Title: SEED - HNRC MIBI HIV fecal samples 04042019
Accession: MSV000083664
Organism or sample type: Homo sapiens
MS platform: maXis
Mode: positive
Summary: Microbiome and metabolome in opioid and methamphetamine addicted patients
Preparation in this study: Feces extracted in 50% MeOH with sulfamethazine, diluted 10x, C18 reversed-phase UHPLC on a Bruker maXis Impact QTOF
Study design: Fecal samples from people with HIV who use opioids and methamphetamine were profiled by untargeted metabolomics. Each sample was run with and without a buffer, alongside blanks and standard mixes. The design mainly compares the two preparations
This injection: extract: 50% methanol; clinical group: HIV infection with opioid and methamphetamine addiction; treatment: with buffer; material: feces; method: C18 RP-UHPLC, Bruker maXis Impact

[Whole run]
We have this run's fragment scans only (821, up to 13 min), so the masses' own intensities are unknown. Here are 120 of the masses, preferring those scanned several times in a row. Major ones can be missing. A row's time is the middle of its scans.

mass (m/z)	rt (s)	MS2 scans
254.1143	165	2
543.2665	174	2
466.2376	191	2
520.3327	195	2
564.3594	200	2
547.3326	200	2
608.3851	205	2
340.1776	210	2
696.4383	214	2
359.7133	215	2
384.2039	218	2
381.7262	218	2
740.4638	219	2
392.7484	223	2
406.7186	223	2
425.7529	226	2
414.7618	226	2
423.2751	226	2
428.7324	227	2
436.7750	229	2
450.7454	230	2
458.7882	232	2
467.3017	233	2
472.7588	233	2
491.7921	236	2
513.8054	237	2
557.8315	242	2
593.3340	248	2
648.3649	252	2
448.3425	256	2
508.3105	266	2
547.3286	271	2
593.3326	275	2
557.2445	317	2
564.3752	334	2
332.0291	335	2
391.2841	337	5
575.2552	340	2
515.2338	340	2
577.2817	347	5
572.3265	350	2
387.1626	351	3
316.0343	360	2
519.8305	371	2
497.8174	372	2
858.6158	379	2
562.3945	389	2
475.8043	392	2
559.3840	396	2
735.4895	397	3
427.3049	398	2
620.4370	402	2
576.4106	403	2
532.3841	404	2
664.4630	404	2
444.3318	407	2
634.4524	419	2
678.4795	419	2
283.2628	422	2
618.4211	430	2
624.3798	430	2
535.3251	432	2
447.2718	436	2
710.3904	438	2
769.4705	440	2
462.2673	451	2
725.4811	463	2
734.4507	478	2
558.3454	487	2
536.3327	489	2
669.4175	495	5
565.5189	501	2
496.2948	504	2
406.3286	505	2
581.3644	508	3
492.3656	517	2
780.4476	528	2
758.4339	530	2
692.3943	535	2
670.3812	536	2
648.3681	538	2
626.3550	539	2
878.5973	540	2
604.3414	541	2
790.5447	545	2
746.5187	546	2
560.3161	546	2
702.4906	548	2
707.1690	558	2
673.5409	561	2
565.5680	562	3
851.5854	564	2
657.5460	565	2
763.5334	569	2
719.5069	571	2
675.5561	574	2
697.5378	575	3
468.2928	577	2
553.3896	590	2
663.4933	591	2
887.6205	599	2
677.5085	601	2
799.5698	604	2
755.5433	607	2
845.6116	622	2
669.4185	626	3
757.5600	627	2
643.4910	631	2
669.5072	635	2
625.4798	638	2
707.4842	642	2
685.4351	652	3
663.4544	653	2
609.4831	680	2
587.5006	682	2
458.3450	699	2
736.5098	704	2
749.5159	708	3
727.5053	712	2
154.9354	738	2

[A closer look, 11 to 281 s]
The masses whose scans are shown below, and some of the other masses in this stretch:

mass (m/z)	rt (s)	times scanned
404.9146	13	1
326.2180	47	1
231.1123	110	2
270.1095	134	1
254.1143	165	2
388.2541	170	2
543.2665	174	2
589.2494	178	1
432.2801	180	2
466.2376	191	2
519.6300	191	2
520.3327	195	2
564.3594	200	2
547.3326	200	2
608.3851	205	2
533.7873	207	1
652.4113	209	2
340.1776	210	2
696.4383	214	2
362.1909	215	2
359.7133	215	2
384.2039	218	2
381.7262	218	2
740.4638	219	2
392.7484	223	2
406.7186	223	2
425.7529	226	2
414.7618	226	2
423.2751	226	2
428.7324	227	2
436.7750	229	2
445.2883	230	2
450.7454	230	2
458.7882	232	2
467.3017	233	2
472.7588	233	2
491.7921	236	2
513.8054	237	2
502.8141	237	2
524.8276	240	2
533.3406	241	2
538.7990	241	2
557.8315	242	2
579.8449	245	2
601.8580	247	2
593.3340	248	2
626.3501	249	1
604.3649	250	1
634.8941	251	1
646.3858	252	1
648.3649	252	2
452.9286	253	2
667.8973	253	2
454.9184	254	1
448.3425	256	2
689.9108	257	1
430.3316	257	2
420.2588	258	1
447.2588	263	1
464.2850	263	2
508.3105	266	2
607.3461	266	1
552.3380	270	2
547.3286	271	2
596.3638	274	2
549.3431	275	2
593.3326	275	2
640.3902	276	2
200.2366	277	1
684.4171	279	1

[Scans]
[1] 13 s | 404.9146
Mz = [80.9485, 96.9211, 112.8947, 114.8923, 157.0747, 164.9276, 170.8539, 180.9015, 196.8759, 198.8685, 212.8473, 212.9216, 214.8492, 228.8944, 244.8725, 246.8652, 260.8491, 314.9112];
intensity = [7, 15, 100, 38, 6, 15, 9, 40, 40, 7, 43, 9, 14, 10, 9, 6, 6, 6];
Likely inorganic or metal-containing ion. Estimated probability 0.65.

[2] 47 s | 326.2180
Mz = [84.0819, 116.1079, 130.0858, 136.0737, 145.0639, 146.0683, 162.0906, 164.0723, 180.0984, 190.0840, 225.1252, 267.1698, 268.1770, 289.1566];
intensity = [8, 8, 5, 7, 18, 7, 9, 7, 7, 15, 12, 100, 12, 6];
Unknown.

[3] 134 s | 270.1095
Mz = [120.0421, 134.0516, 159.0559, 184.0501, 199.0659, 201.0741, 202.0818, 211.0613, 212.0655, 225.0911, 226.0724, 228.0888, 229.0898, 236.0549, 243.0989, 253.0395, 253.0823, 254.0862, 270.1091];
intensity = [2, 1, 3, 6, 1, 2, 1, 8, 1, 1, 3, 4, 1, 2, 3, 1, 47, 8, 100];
Tentatively 4-(2,4,7-triaminopteridin-6-yl)phenol, Nc1nc(N)c2nc(-c3ccc(O)cc3)c(N)nc2n1 (C12H11N7O, [M+H]+). Estimated probability 0.54. Likely class: Pteridines and derivatives.
Assigned peaks: 184.0501 C10H6N3O+ (loss of C2H6N4) | 211.0613 C11H7N4O+ (loss of CH5N3) | 226.0724 C11H8N5O+ (loss of CH4N2) | 243.0989 C11H11N6O+ (loss of HCN) | 253.0823 C12H9N6O+ (loss of NH3) | 270.1091 C12H12N7O+ (precursor)
Possible structures for C12H11N7O [M+H]+ (probability): 4-(2,4,7-triaminopteridin-6-yl)phenol, Nc1nc(N)c2nc(-c3ccc(O)cc3)c(N)nc2n1: 54% | Nc1nc(N)c2nc(-c3cccc(O)c3)c(N)nc2n1 (in silico): 3% | other: 43%

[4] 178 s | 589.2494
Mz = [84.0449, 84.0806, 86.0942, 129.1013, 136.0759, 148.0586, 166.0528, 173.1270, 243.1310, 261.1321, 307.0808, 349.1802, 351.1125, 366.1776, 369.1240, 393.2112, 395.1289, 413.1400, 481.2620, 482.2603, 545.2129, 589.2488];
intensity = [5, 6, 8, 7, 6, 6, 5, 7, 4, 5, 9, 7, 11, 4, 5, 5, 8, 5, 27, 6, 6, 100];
Low-mass fragments fit 136.0759 C8H10NO+, 84.0806 C5H10N+.

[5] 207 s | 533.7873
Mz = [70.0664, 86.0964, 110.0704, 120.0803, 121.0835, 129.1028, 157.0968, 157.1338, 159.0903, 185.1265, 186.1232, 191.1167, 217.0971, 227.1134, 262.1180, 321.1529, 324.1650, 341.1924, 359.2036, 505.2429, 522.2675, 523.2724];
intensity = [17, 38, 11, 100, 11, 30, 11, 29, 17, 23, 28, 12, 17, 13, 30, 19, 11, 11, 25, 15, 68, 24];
Low-mass fragments fit 157.0968 C7H13N2O2+, 120.0803 C8H10N+, 110.0704 C5H8N3+, 86.0964 C5H12N+.

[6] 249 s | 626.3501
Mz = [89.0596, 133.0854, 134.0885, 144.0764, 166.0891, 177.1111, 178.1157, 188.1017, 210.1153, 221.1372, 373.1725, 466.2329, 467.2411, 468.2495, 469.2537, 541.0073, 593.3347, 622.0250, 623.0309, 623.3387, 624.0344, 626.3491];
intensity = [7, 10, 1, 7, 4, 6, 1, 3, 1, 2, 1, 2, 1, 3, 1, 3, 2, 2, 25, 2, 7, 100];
Ion formula probably C32H52NO11+. This scan alone may not settle the call.

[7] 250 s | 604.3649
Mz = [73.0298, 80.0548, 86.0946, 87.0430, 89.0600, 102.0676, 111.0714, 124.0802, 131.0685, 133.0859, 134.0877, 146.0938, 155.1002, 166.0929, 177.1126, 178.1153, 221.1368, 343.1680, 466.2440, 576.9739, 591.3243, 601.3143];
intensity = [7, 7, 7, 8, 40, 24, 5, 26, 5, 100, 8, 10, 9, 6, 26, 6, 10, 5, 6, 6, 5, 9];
Low-mass fragments fit 133.0859 C6H13O3+, 89.0600 C4H9O2+.

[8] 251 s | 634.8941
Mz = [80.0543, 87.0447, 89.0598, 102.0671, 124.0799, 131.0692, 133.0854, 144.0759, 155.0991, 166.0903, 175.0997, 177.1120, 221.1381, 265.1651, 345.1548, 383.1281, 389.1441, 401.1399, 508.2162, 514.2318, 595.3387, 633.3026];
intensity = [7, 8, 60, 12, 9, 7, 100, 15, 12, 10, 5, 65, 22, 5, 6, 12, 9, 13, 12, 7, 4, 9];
Low-mass fragments fit 144.0759 C5H10N3O2+, 133.0854 C6H13O3+, 89.0598 C4H9O2+.

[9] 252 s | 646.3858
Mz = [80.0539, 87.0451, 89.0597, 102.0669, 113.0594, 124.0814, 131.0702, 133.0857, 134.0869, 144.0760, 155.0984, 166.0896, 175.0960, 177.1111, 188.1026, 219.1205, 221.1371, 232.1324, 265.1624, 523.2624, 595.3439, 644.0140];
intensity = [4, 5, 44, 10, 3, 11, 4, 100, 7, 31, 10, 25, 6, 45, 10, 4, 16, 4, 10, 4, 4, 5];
Low-mass fragments fit 144.0760 C5H10N3O2+, 133.0857 C6H13O3+, 89.0597 C4H9O2+.

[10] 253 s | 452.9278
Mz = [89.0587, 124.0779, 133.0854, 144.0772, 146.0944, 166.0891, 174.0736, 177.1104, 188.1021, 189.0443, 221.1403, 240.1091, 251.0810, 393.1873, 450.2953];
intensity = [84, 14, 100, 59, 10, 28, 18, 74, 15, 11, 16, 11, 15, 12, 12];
Low-mass fragments fit 133.0854 C6H13O3+, 89.0587 C4H9O2+.

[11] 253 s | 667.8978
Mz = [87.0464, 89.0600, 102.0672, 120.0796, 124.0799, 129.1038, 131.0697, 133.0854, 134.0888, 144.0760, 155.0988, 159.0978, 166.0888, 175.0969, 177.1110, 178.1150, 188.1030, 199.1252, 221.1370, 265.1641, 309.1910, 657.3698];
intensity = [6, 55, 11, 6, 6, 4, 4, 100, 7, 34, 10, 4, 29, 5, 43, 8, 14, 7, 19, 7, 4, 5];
Low-mass fragments fit 144.0760 C5H10N3O2+, 133.0854 C6H13O3+, 89.0600 C4H9O2+.

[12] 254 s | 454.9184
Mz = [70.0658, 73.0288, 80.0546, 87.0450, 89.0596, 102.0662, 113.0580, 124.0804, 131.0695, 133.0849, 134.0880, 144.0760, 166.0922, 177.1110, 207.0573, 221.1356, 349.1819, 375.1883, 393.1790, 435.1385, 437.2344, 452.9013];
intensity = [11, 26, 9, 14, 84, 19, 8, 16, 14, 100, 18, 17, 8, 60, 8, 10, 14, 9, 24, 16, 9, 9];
Low-mass fragments fit 144.0760 C5H10N3O2+, 89.0596 C4H9O2+, 73.0288 C3H5O2+.

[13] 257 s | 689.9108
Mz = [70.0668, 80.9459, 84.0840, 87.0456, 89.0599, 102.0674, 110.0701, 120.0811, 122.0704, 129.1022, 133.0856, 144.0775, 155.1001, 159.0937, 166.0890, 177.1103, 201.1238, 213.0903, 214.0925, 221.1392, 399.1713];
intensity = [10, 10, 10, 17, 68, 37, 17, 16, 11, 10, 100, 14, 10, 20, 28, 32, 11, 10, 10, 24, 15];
Low-mass fragments fit 133.0856 C6H13O3+, 129.1022 C6H13N2O+, 122.0704 C6H8N3+, 120.0811 C8H10N+, 89.0599 C4H9O2+.

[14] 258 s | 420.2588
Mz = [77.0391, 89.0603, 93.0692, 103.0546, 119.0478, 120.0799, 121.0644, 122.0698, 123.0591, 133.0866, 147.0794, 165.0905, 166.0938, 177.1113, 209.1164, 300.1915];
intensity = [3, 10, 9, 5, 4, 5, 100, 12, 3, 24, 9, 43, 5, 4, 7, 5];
[M+NH4]+ of C20H34O8, probably OCCOCCOCCOCCOCCOCCOCCOc1ccccc1. Estimated probability 0.76. Likely class: Phenol ethers.
Assigned peaks: 89.0603 C4H9O2+ (*CCOCCO) | 93.0692 C7H9+ | 103.0546 C8H7+ | 119.0478 C8H7O+ | 121.0644 C8H9O+ (*CCOc1ccccc1) | 147.0794 C10H11O+ | 165.0905 C10H13O2+ (*CCOCCOc1ccccc1) | 177.1113 C8H17O4+ (*CCOCCOCCOCCO) | 209.1164 C12H17O3+ (*CCOCCOCCOc1ccccc1)
Possible structures for C20H34O8 [M+NH4]+ (probability): OCCOCCOCCOCCOCCOCCOCCOc1ccccc1: 76% | other: 24%

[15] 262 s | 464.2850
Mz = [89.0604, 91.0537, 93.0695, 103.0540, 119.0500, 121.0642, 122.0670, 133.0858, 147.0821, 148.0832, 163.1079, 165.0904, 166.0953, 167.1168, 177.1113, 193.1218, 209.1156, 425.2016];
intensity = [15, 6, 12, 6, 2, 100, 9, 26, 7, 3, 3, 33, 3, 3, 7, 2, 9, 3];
Tentatively OCCOCCOCCOCCOCCOCCOCCOCCOc1ccccc1 (C22H38O9, [M+NH4]+). Estimated probability 0.66. Likely class: Phenol ethers.
Assigned peaks: 89.0604 C4H9O2+ | 91.0537 C7H7+ | 93.0695 C7H9+ | 103.0540 C8H7+ | 121.0642 C8H9O+ | 133.0858 C6H13O3+ | 165.0904 C10H13O2+ | 177.1113 C8H17O4+ | 209.1156 C12H17O3+
Possible structures for C22H38O9 [M+NH4]+ (probability): OCCOCCOCCOCCOCCOCCOCCOCCOc1ccccc1: 66% | other: 34%

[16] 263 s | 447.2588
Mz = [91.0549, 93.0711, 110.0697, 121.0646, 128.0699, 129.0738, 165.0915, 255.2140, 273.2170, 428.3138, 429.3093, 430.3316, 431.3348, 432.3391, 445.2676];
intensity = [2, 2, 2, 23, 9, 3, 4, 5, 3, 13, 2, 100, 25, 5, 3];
Ion formula C22H39O9+; adduct and structure open. Another ion of the same compound would help confirm this. Some main peaks are unassigned, so the spectrum may be mixed.

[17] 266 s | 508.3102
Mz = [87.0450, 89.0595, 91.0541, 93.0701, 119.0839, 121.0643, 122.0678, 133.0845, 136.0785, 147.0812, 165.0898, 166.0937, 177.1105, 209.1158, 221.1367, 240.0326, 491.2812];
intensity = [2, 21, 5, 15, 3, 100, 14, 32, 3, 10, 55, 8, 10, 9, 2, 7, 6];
[M+NH4]+ of C24H42O10, probably OCCOCCOCCOCCOCCOCCOCCOCCOCCOc1ccccc1. Estimated probability 0.75. Likely class: Phenol ethers.
Assigned peaks: 89.0595 C4H9O2+ (*CCOCCO) | 91.0541 C7H7+ | 93.0701 C7H9+ | 121.0643 C8H9O+ (*CCOc1ccccc1) | 165.0898 C10H13O2+ (*CCOCCOc1ccccc1) | 209.1158 C12H17O3+ (*CCOCCOCCOc1ccccc1)
Possible structures for C24H42O10 [M+NH4]+ (probability): OCCOCCOCCOCCOCCOCCOCCOCCOCCOc1ccccc1: 75% | other: 25%

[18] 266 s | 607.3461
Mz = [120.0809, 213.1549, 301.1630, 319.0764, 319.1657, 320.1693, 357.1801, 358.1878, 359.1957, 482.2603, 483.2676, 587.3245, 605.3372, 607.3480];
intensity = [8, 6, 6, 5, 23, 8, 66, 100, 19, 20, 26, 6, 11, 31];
Ion formula probably C34H47N4O6+. Estimated probability 0.69.
Assigned peaks: 120.0809 C8H10N+ | 301.1630 C15H25O6+ | 319.1657 C20H21N3O+• | 357.1801 C20H25N2O4+ | 358.1878 C20H26N2O4+• | 359.1957 C20H27N2O4+ | 607.3480 C34H47N4O6+ (precursor)
Possible structures for C34H46N4O6 [M+H]+ (probability): CCC1=C(C)C(Cc2[nH]c(C=C3N=C(CC4NC(=O)C(C)C4CC)C(C)=C3CCC(=O)O)c(CCC(=O)OC)c2C)NC1=O (in silico): 14% | CCC1=C(C)C(Cc2[nH]c(C=C3N=C(CC4NC(=O)C(C)C4CC)C(C)=C3CCC(=O)OC)c(CCC(=O)O)c2C)NC1=O (in silico): 3% | other: 83%

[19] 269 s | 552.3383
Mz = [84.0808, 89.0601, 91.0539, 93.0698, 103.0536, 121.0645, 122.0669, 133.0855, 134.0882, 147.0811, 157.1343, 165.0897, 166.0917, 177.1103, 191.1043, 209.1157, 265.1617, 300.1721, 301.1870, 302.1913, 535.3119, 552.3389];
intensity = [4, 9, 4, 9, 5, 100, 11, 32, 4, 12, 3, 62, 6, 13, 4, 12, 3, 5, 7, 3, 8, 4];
[M+NH4]+ of C26H46O11, probably OCCOCCOCCOCCOCCOCCOCCOCCOCCOCCOc1ccccc1. Estimated probability 0.72. Likely class: Phenol ethers.
Assigned peaks: 89.0601 C4H9O2+ (*CCOCCO) | 93.0698 C7H9+ | 103.0536 C8H7+ | 121.0645 C8H9O+ (*CCOc1ccccc1) | 133.0855 C6H13O3+ (*CCOCCOCCO) | 165.0897 C10H13O2+ (*CCOCCOc1ccccc1) | 209.1157 C12H17O3+ (*CCOCCOCCOc1ccccc1) | 535.3119 C26H47O11+ (loss of NH3) | 552.3389 C26H50NO11+ (precursor)
Possible structures for C26H46O11 [M+NH4]+ (probability): OCCOCCOCCOCCOCCOCCOCCOCCOCCOCCOc1ccccc1: 72% | other: 28%

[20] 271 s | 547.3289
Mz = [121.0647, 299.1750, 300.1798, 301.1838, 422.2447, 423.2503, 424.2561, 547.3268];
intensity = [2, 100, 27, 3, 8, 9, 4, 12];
C32H43N4O4+; most likely C32H42N4O4 as [M+H]+. No structure assigned. Estimated probability 0.80.
Assigned peaks: 299.1750 C18H23N2O2+ | 422.2447 C30H32NO+ | 547.3268 C32H43N4O4+ (precursor)

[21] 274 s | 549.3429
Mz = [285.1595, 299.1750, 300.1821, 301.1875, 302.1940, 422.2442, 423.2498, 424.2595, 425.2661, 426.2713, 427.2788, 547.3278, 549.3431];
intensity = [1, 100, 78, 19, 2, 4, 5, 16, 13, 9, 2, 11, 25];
C32H45N4O4+; most likely C32H44N4O4 as [M+H]+. No structure assigned. Estimated probability 0.87. Likely class: Tetrapyrroles and derivatives. This scan alone may not settle the call.
Assigned peaks: 299.1750 C18H23N2O2+ | 300.1821 C18H24N2O2+• | 549.3431 C32H45N4O4+ (precursor)

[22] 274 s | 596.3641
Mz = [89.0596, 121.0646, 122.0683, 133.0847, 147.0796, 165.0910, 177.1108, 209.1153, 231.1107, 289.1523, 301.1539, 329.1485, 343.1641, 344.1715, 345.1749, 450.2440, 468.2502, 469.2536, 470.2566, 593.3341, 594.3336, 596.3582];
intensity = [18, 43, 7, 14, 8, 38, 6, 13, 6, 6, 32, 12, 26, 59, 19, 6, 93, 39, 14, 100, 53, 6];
Ion formula C28H54NO12+; adduct and structure open. This scan alone may not settle the call. Some main peaks are unassigned, so the spectrum may be mixed.

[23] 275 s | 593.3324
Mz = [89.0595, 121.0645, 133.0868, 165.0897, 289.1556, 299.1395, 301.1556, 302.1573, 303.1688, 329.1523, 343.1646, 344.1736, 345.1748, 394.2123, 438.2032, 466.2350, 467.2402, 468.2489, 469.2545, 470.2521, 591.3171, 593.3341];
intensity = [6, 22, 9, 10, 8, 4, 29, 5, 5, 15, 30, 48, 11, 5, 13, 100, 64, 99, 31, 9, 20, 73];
C33H45N4O6+; most likely C33H44N4O6 as [M+H]+. No structure assigned. Estimated probability 0.91. Likely class: Tetrapyrroles and derivatives. This scan alone may not settle the call.
Assigned peaks: 121.0645 C8H9O+ | 165.0897 C10H13O2+ | 301.1556 C20H19N3+• | 303.1688 C17H23N2O3+ | 329.1523 C23H21O2+ | 343.1646 C19H23N2O4+ | 344.1736 C22H22N3O+ | 394.2123 C23H28N3O3+ | 438.2032 C26H30O6+• | 466.2350 C31H32NO3+ | 467.2402 C28H35O6+ | 468.2489 C26H34N3O5+ | 593.3341 C33H45N4O6+ (precursor)

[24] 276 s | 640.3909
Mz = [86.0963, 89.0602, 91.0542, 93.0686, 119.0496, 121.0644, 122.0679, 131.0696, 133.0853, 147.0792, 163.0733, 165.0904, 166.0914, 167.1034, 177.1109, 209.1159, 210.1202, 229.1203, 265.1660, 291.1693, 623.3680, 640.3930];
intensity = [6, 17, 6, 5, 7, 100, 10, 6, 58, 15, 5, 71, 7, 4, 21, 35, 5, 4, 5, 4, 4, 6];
[M+NH4]+ of C30H54O13, probably OCCOCCOCCOCCOCCOCCOCCOCCOCCOCCOCCOCCOc1ccccc1. Estimated probability 0.73. Likely class: Phenol ethers.
Assigned peaks: 89.0602 C4H9O2+ (*CCOCCO) | 91.0542 C7H7+ | 93.0686 C7H9+ | 119.0496 C8H7O+ | 121.0644 C8H9O+ (*CCOc1ccccc1) | 131.0696 C6H11O3+ | 133.0853 C6H13O3+ (*CCOCCOCCO) | 147.0792 C10H11O+ | 165.0904 C10H13O2+ (*CCOCCOc1ccccc1) | 177.1109 C8H17O4+ (*CCOCCOCCOCCO) | 209.1159 C12H17O3+ (*CCOCCOCCOc1ccccc1) | 640.3930 C30H58NO13+ (precursor)
Possible structures for C30H54O13 [M+NH4]+ (probability): OCCOCCOCCOCCOCCOCCOCCOCCOCCOCCOCCOCCOc1ccccc1: 73% | other: 27%

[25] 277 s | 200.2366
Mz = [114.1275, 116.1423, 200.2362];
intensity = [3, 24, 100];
Ion formula C13H30N+; adduct and structure open. Estimated probability 1.00. Likely class: Organonitrogen compounds.
Assigned peaks: 114.1275 C7H16N+ (loss of C6H14) | 116.1423 C7H18N+ (loss of C6H12) | 200.2362 C13H30N+ (precursor)

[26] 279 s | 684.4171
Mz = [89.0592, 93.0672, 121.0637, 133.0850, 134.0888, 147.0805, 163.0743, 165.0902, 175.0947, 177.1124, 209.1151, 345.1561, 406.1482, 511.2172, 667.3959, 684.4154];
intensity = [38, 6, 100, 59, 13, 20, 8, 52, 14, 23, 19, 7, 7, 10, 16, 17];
Tentatively OCCOCCOCCOCCOCCOCCOCCOCCOCCOCCOCCOCCOCCOc1ccccc1 (C32H58O14, [M+NH4]+). Estimated probability 0.58. Likely class: Phenol ethers.
Assigned peaks: 89.0592 C4H9O2+ | 121.0637 C8H9O+ | 133.0850 C6H13O3+ | 147.0805 C10H11O+ | 163.0743 C10H11O2+ | 165.0902 C10H13O2+ | 177.1124 C8H17O4+ | 684.4154 C32H62NO14+ (precursor)
Possible structures for C32H58O14 [M+NH4]+ (probability): OCCOCCOCCOCCOCCOCCOCCOCCOCCOCCOCCOCCOCCOc1ccccc1: 58% | other: 42%

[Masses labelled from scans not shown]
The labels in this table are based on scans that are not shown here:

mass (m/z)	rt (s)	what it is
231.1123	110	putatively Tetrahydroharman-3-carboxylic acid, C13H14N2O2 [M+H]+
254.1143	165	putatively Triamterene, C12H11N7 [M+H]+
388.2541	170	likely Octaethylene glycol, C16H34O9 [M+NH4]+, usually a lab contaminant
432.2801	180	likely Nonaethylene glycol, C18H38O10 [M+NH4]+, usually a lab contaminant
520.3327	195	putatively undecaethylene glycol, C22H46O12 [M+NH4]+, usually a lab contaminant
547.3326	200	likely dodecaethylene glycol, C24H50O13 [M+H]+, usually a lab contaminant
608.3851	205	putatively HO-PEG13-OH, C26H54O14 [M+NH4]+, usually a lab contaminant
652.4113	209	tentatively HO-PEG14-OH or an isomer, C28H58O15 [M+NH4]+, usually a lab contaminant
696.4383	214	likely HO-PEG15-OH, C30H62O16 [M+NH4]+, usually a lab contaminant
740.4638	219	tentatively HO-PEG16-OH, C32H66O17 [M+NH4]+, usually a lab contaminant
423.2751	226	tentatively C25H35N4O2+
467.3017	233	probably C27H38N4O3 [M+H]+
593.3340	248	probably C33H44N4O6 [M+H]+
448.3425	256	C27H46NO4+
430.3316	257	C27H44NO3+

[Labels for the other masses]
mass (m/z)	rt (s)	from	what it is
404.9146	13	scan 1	probably an inorganic or metal-containing ion
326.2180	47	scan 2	not assigned
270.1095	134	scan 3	tentatively 4-(2,4,7-triaminopteridin-6-yl)phenol, C12H11N7O [M+H]+
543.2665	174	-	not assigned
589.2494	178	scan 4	not assigned
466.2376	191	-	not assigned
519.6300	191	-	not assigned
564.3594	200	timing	probably [M+NH4]+ of the molecule that gives 547.3326 (likely dodecaethylene glycol), usually a lab contaminant
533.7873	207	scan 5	not assigned
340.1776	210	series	likely a PEG-type polymer or detergent, in a series 44.026 Da apart in neutral mass
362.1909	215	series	likely a PEG-type polymer or detergent, in a series 44.026 Da apart in neutral mass
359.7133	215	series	likely a PEG-type polymer or detergent, in a series 44.026 Da apart in neutral mass
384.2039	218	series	likely a PEG-type polymer or detergent, in a series 44.026 Da apart in neutral mass
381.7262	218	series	likely a PEG-type polymer or detergent, in a series 44.026 Da apart in neutral mass
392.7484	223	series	likely a PEG-type polymer or detergent, in a series 44.026 Da apart in neutral mass
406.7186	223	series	likely a PEG-type polymer or detergent, in a series 44.026 Da apart in neutral mass
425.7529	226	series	likely a PEG-type polymer or detergent, in a series 44.026 Da apart in neutral mass
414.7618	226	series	likely a PEG-type polymer or detergent, in a series 44.026 Da apart in neutral mass
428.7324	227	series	likely a PEG-type polymer or detergent, in a series 44.026 Da apart in neutral mass
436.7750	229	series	likely a PEG-type polymer or detergent, in a series 44.026 Da apart in neutral mass
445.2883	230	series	likely a PEG-type polymer or detergent, in a series 44.026 Da apart in neutral mass
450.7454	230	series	likely a PEG-type polymer or detergent, in a series 44.026 Da apart in neutral mass
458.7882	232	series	likely a PEG-type polymer or detergent, in a series 44.026 Da apart in neutral mass
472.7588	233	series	likely a PEG-type polymer or detergent, in a series 44.026 Da apart in neutral mass
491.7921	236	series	likely a PEG-type polymer or detergent, in a series 44.026 Da apart in neutral mass
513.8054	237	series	likely a PEG-type polymer or detergent, in a series 44.026 Da apart in neutral mass
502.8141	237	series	likely a PEG-type polymer or detergent, in a series 44.026 Da apart in neutral mass
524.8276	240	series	likely a PEG-type polymer or detergent, in a series 44.026 Da apart in neutral mass
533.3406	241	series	likely a PEG-type polymer or detergent, in a series 44.026 Da apart in neutral mass
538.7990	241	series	likely a PEG-type polymer or detergent, in a series 44.026 Da apart in neutral mass
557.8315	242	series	likely a PEG-type polymer or detergent, in a series 44.026 Da apart in neutral mass
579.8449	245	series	likely a PEG-type polymer or detergent, in a series 44.026 Da apart in neutral mass
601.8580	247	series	likely a PEG-type polymer or detergent, in a series 44.026 Da apart in neutral mass
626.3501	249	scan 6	tentatively C32H52NO11+
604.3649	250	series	likely a PEG-type polymer or detergent, in a series 44.026 Da apart in neutral mass
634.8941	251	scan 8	not assigned
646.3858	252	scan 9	not assigned
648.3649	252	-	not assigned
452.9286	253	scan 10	not assigned
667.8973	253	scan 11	not assigned
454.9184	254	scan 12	not assigned
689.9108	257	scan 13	not assigned
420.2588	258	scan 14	likely OCCOCCOCCOCCOCCOCCOCCOc1ccccc1, C20H34O8 [M+NH4]+, usually a lab contaminant
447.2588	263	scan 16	probably C22H39O9+ (the spectrum may be mixed)
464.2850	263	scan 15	tentatively OCCOCCOCCOCCOCCOCCOCCOCCOc1ccccc1, C22H38O9 [M+NH4]+, usually a lab contaminant
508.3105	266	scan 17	likely OCCOCCOCCOCCOCCOCCOCCOCCOCCOc1ccccc1, C24H42O10 [M+NH4]+, usually a lab contaminant
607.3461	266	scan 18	tentatively C34H47N4O6+
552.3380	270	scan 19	likely OCCOCCOCCOCCOCCOCCOCCOCCOCCOCCOc1ccccc1, C26H46O11 [M+NH4]+, usually a lab contaminant
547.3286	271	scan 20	probably C32H42N4O4 [M+H]+
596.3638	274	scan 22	probably C28H54NO12+ (the spectrum may be mixed), in a PEG-type series, so probably a contaminant
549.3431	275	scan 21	probably C32H44N4O4 [M+H]+
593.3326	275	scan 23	probably C33H44N4O6 [M+H]+
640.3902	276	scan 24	likely OCCOCCOCCOCCOCCOCCOCCOCCOCCOCCOCCOCCOc1ccccc1, C30H54O13 [M+NH4]+, usually a lab contaminant
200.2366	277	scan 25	C13H30N+
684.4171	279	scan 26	tentatively OCCOCCOCCOCCOCCOCCOCCOCCOCCOCCOCCOCCOCCOc1ccccc1, C32H58O14 [M+NH4]+, usually a lab contaminant

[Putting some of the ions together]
- At 200 s, 2 masses probably come from one molecule, likely dodecaethylene glycol (C24H50O13), usually a lab contaminant: 547.3326 [M+H]+ and 564.3594 [M+NH4]+.